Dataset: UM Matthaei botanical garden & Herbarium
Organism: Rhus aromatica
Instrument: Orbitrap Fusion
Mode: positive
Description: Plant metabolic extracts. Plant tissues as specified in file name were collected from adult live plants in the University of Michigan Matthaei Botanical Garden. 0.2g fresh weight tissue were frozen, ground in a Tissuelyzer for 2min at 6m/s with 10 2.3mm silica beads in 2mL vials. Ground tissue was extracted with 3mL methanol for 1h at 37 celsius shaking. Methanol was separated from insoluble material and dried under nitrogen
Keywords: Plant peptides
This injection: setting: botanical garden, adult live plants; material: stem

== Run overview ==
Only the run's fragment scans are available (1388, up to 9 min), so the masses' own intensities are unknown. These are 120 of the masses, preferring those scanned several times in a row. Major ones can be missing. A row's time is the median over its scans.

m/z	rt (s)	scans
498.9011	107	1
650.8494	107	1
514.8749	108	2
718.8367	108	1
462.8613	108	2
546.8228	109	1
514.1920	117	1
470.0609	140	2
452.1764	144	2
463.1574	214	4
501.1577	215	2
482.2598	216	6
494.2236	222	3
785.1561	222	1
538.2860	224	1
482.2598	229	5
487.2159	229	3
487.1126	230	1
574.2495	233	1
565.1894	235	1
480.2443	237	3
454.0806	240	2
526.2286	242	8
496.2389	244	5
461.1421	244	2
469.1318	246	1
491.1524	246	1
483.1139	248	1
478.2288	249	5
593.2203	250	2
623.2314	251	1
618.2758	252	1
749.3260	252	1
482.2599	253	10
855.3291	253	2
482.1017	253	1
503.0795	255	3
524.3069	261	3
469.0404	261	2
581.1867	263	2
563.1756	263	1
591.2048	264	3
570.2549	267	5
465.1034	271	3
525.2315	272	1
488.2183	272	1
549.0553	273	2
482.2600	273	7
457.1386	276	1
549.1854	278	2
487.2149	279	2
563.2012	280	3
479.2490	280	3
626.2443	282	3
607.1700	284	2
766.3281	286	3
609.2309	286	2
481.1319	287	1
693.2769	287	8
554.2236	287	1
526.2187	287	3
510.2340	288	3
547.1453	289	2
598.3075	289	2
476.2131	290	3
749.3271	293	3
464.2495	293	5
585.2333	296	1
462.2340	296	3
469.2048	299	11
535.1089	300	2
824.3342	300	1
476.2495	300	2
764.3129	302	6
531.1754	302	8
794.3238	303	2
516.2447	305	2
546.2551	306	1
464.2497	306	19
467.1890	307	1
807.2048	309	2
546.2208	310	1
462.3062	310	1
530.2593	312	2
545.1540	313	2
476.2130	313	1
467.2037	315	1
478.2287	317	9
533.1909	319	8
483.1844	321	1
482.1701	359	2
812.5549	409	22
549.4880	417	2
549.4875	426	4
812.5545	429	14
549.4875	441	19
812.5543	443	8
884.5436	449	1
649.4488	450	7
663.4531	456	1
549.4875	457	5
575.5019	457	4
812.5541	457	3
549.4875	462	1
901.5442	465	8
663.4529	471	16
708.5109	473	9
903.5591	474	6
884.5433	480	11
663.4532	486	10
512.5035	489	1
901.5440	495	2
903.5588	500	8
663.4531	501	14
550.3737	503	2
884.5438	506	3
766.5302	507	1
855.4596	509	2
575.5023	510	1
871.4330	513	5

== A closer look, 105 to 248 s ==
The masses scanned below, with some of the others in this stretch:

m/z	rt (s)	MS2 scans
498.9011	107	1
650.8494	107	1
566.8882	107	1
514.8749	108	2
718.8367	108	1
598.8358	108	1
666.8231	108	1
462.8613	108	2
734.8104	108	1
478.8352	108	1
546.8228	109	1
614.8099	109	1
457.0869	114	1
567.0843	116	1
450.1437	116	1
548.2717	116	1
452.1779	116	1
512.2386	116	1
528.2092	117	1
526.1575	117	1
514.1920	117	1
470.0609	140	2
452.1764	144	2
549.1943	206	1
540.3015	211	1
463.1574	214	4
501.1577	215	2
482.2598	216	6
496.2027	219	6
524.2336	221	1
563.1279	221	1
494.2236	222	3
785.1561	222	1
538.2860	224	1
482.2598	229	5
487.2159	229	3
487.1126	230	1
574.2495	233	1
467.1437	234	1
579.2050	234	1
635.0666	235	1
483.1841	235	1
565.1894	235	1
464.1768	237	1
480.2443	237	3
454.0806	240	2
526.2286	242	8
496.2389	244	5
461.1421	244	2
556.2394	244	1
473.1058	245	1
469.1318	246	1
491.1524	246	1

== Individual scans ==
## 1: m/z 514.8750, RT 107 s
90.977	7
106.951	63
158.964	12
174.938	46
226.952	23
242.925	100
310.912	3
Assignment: Likely inorganic or metal-containing ion.

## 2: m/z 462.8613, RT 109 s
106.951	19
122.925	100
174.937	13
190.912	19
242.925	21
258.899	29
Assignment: Likely inorganic or metal-containing ion.

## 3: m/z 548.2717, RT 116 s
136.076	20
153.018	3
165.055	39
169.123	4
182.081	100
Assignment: Ranked ion formulas (unconfirmed): C25H42NO12+ 0.51. Top candidate: [M+NH4]+ of C25H38O12.

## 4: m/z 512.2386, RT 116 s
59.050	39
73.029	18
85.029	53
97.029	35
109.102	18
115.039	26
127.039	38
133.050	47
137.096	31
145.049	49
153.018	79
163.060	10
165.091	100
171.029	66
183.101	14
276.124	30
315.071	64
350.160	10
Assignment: Ranked ion formulas (unconfirmed): C27H34N3O7+ 0.36. By mass alone: 127.039 C6H7O3+, 115.039 C5H7O3+, 97.029 C5H5O2+, 85.029 C4H5O2+, 59.050 C3H7O+.

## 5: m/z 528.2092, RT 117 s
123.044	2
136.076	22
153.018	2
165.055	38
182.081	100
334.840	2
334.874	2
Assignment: Assigned ions: 182.081 C9H12NO3+, 165.055 C9H9O3+, 136.076 C8H10NO+. Ion formula C24H34NO12+; adduct and structure open.

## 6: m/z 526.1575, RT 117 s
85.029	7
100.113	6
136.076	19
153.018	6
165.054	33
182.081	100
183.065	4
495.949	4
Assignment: Ranked ion formulas (unconfirmed): C23H28NO13+ 0.47. By mass alone: 100.113 C6H14N+, 85.029 C4H5O2+.

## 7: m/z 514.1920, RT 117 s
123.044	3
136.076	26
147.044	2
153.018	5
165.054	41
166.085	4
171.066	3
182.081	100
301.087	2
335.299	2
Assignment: Ion formula C23H32NO12+; adduct and structure open.

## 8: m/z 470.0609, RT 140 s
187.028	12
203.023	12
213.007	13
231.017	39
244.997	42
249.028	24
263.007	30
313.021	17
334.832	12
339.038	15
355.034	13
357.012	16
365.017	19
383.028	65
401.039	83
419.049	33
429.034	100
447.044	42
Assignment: Ranked ion formulas (unconfirmed): C15H22NO12P2+ 0.10.

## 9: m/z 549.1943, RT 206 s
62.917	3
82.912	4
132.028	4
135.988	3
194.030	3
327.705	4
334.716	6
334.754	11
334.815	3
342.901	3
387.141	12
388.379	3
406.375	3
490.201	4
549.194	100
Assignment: Tentative composition C25H34NaO12+.

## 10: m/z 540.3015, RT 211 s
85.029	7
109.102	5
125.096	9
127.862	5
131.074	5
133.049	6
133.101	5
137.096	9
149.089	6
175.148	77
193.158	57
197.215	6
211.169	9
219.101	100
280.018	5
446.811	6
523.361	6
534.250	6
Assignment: Assigned ions: 219.101 C13H15O3+, 211.169 C13H23O2+, 193.158 C13H21O+, 175.148 C13H19+, 137.096 C9H13O+, 125.096 C8H13O+. Tentative composition C24H46NO12+.
Structure candidates for C24H42O12 [M+NH4]+, most likely first: Crotonionoside C, CC(O)C=CC1(O)C(C)CC(OC2OC(CO)C(O)C(O)C2OC2OCC(O)(CO)C2O)CC1(C)C: 8%; CC(C=CC1(O)C(C)CC(O)CC1(C)C)OC1OC(COC2OCC(O)(CO)C2O)C(O)C(O)C1O: 5%; CC(O)C=CC1(O)C(C)CC(OC2OC(COC3OCC(O)C(O)C3O)C(O)C(O)C2O)CC1(C)C: 4%; none of these: 83%

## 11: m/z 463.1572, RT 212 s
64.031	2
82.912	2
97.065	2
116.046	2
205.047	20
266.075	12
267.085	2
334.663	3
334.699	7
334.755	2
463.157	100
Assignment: Fragments: 267.085 C11H16NaO6+, 205.047 C9H10NaO4+, 97.065 C6H9O+. [M+Na]+ of C21H28O10; best candidate, uncertain: COc1cc(C(O)C(CO)Oc2c(OC)cc(C(O)C(O)CO)cc2OC)ccc1O.
Structure candidates for C21H28O10 [M+Na]+, most likely first: COc1cc(C(O)C(CO)Oc2c(OC)cc(C(O)C(O)CO)cc2OC)ccc1O: 57%; none of these: 43%

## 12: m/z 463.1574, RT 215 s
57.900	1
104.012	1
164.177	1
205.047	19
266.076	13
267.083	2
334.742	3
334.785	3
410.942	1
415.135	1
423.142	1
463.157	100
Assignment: [M+Na]+ of C21H28O10; best candidate, uncertain: COc1cc(C(O)C(CO)Oc2c(OC)cc(C(O)C(O)CO)cc2OC)ccc1O.
Structure candidates for C21H28O10 [M+Na]+, most likely first: COc1cc(C(O)C(CO)Oc2c(OC)cc(C(O)C(O)CO)cc2OC)ccc1O: 59%; none of these: 41%

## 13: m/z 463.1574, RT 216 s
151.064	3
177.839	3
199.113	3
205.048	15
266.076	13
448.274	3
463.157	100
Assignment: Tentative composition C21H28NaO10+.

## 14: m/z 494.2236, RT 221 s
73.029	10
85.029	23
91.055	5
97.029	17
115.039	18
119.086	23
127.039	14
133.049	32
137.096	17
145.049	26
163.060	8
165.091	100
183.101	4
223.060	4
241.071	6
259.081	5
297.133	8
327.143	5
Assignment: Fragment formulas: 165.091 C10H13O2+, 145.049 C6H9O4+, 133.049 C5H9O4+, 119.086 C9H11+, 115.039 C5H7O3+, 85.029 C4H5O2+. Ion C21H36NO12+, likely [M+NH4]+ of C21H32O12; structure open.

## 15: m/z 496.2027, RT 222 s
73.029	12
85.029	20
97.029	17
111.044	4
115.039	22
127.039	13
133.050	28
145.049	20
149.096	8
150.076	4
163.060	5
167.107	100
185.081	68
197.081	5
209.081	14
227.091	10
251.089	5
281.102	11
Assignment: Likely COc1cc(OC2OC(COC3OCC(O)C(O)C3O)C(O)C(O)C2O)cc(OC)c1OC or a close isomer (C20H30O13, [M+NH4]+).

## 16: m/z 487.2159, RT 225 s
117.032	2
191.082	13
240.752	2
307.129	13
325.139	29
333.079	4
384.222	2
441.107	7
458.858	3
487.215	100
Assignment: Ion formula C21H36NaO11+; adduct and structure open. Another ion of the same compound would help confirm this.

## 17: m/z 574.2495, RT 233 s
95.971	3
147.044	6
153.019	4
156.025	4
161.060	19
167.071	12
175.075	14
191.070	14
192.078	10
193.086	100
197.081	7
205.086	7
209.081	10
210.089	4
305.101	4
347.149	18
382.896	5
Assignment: Ion C26H40NO13+, likely [M+NH4]+ of C26H36O13; structure open.

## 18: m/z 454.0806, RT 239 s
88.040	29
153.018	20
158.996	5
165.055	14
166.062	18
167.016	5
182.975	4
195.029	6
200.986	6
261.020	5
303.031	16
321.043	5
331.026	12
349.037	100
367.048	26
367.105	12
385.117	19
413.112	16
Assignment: By mass alone: 88.040 C3H6NO2+.

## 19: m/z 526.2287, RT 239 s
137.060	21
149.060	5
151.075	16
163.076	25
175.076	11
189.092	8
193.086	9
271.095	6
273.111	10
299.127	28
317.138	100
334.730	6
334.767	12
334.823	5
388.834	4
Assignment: [M+NH4]+ of C25H32O11; a weak lead is 4,7'-Epoxy-3'-methoxy-4',5,9,9'-lignanetetrol 9'-glucoside, COc1cc(C2Oc3c(O)cc(CCCO)cc3C2COC2OC(CO)C(O)C(O)C2O)ccc1O or something close to it.
Structure candidates for C25H32O11 [M+NH4]+, most likely first: 4,7'-Epoxy-3'-methoxy-4',5,9,9'-lignanetetrol 9'-glucoside, COc1cc(C2Oc3c(O)cc(CCCO)cc3C2COC2OC(CO)C(O)C(O)C2O)ccc1O: 28%; Massonianoside D, COc1cc(C2Oc3c(O)cc(CCCO)cc3C2CO)ccc1OC1OC(CO)C(O)C(O)C1O: 4%; none of these: 68%

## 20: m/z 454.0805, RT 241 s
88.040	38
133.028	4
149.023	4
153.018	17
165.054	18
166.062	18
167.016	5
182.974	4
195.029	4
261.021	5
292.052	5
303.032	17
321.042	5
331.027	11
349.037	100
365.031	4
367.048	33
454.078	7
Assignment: Ranked ion formulas (unconfirmed): C19H20NO10S+ 0.65. By mass alone: 88.040 C3H6NO2+.

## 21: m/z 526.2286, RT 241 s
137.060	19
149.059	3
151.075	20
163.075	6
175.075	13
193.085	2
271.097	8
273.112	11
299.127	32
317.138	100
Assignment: [M+NH4]+ of C25H32O11; a weak lead is 4,7'-Epoxy-3'-methoxy-4',5,9,9'-lignanetetrol 9'-glucoside, COc1cc(C2Oc3c(O)cc(CCCO)cc3C2COC2OC(CO)C(O)C(O)C2O)ccc1O or something close to it.
Structure candidates for C25H32O11 [M+NH4]+, most likely first: 4,7'-Epoxy-3'-methoxy-4',5,9,9'-lignanetetrol 9'-glucoside, COc1cc(C2Oc3c(O)cc(CCCO)cc3C2COC2OC(CO)C(O)C(O)C2O)ccc1O: 28%; Massonianoside D, COc1cc(C2Oc3c(O)cc(CCCO)cc3C2CO)ccc1OC1OC(CO)C(O)C(O)C1O: 4%; none of these: 68%

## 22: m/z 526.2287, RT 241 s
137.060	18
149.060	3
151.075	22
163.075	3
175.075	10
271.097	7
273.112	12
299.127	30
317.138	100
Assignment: Assigned ions: 317.138 C18H21O5+, 299.127 C18H19O4+. [M+NH4]+ of C25H32O11; a weak lead is 4,7'-Epoxy-3'-methoxy-4',5,9,9'-lignanetetrol 9'-glucoside, COc1cc(C2Oc3c(O)cc(CCCO)cc3C2COC2OC(CO)C(O)C(O)C2O)ccc1O or something close to it. Class: 2-arylbenzofuran flavonoids.
Structure candidates for C25H32O11 [M+NH4]+, most likely first: 4,7'-Epoxy-3'-methoxy-4',5,9,9'-lignanetetrol 9'-glucoside, COc1cc(C2Oc3c(O)cc(CCCO)cc3C2COC2OC(CO)C(O)C(O)C2O)ccc1O: 28%; Massonianoside D, COc1cc(C2Oc3c(O)cc(CCCO)cc3C2CO)ccc1OC1OC(CO)C(O)C(O)C1O: 4%; none of these: 68%

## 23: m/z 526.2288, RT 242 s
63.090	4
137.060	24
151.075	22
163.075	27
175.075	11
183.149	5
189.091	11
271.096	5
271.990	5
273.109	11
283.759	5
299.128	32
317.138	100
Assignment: Assigned ions: 317.138 C18H21O5+, 299.128 C18H19O4+, 175.075 C11H11O2+, 163.075 C10H11O2+, 151.075 C9H11O2+, 137.060 C8H9O2+. [M+NH4]+ of C25H32O11; a weak lead is 4,7'-Epoxy-3'-methoxy-4',5,9,9'-lignanetetrol 9'-glucoside, COc1cc(C2Oc3c(O)cc(CCCO)cc3C2COC2OC(CO)C(O)C(O)C2O)ccc1O or something close to it.
Structure candidates for C25H32O11 [M+NH4]+, most likely first: 4,7'-Epoxy-3'-methoxy-4',5,9,9'-lignanetetrol 9'-glucoside, COc1cc(C2Oc3c(O)cc(CCCO)cc3C2COC2OC(CO)C(O)C(O)C2O)ccc1O: 28%; Massonianoside D, COc1cc(C2Oc3c(O)cc(CCCO)cc3C2CO)ccc1OC1OC(CO)C(O)C(O)C1O: 4%; none of these: 68%

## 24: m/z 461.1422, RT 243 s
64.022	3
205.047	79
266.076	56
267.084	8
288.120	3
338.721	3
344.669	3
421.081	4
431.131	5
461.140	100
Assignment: Fragments: 431.131 C20H24NaO9+, 267.084 C11H16NaO6+, 205.047 C9H10NaO4+. Ion C21H26NaO10+, likely [M+Na]+ of C21H26O10; structure open.
Structure candidates for C21H26O10 [M+Na]+, most likely first: COc1cc(C(=O)C(CO)Oc2c(OC)cc(C(O)C(O)CO)cc2OC)ccc1O (in silico): 23%; none of these: 77%

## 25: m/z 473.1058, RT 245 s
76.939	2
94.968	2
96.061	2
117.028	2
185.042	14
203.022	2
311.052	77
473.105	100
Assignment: Peaks explained: 311.052 C15H12NaO6+, 185.042 C6H10NaO5+. Ion formula C21H22NaO11+; adduct and structure open.
Structure candidates for C21H22O11 [M+Na]+, most likely first: Hovetrichoside C, O=C1c2c(OC3OC(CO)C(O)C(O)C3O)cc(O)cc2OC1(O)Cc1ccc(O)cc1: 14%; Maesopsin 6-glucopyranoside, O=C1c2c(O)cc(OC3OC(CO)C(O)C(O)C3O)cc2OC1(O)Cc1ccc(O)cc1: 6%; bombamaloside, CC1=C2OC(C)(C)c3cc(OC4OC(CO)C(O)C(O)C4O)c(C(=O)O)c(c32)C(=O)C1=O: 4%; none of these: 76%

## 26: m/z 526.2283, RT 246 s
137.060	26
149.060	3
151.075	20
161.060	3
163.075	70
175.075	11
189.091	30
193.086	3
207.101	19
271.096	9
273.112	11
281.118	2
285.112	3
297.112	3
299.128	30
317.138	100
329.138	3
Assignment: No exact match. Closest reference: a known compound, COc1ccc(C2Oc3c(OC)cc(CCCO)cc3C2COC2OC(CO)C(O)C(O)C2O)cc1OC ([M+NH4]+ 554.2596), shifted by -28.0313 (-C2H4). So [M+NH4]+ of C25H32O11. The formula is firmer than the structure.

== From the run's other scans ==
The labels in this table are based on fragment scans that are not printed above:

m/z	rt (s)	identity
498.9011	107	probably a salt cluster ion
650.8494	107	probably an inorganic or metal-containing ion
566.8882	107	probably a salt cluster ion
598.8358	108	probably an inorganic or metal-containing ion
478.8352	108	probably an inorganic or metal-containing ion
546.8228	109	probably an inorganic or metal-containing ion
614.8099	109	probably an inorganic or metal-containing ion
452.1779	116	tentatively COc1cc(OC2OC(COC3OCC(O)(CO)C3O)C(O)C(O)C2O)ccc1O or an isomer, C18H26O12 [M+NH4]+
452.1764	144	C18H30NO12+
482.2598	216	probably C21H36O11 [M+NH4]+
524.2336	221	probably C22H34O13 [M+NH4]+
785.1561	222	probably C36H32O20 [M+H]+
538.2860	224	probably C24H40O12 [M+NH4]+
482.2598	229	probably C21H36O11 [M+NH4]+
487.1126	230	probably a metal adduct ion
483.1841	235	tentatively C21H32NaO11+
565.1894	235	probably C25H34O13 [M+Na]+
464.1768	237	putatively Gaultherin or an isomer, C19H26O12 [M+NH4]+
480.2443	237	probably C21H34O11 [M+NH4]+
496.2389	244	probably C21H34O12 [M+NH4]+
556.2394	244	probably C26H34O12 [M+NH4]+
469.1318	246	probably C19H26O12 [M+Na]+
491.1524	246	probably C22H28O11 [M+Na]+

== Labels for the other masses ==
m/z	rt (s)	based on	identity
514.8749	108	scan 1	probably an inorganic or metal-containing ion
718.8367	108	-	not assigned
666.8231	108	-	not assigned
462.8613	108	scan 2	probably an inorganic or metal-containing ion
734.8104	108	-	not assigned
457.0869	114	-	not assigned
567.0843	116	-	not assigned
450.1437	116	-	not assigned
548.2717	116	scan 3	not assigned
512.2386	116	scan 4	not assigned
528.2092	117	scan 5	C24H34NO12+
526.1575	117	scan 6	not assigned
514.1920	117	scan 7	C23H32NO12+
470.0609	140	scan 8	not assigned
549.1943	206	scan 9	tentatively C25H34NaO12+
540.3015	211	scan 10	tentatively C24H46NO12+
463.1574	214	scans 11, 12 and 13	tentatively COc1cc(C(O)C(CO)Oc2c(OC)cc(C(O)C(O)CO)cc2OC)ccc1O, C21H28O10 [M+Na]+
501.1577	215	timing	probably [M+Na]+ of the molecule that gives 496.2027 (C20H30O13)
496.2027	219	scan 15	likely COc1cc(OC2OC(COC3OCC(O)C(O)C3O)C(O)C(O)C2O)cc(OC)c1OC or an isomer, C20H30O13 [M+NH4]+
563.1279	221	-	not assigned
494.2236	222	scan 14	probably C21H32O12 [M+NH4]+
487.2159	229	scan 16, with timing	probably [M+Na]+ of the molecule that gives 482.2598 (C21H36O11)
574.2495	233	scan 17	probably C26H36O13 [M+NH4]+
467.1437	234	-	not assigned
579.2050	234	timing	probably [M+Na]+ of the molecule that gives 574.2495 (C26H36O13)
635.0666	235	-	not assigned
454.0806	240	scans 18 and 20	not assigned
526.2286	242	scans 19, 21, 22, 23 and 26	tentatively 4,7'-Epoxy-3'-methoxy-4',5,9,9'-lignanetetrol 9'-glucoside or an isomer, C25H32O11 [M+NH4]+
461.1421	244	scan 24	probably C21H26O10 [M+Na]+
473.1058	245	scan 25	C21H22NaO11+

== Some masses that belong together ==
- At 219 s, 2 masses probably come from one molecule, likely COc1cc(OC2OC(COC3OCC(O)C(O)C3O)C(O)C(O)C2O)cc(OC)c1OC or an isomer (C20H30O13): 496.2027 [M+NH4]+ and 501.1577 [M+Na]+.
- At 229 s, 2 masses probably come from one molecule, C21H36O11: 482.2598 [M+NH4]+ and 487.2159 [M+Na]+.
- At 233 s, 2 masses probably come from one molecule, C26H36O13: 574.2495 [M+NH4]+ and 579.2050 [M+Na]+.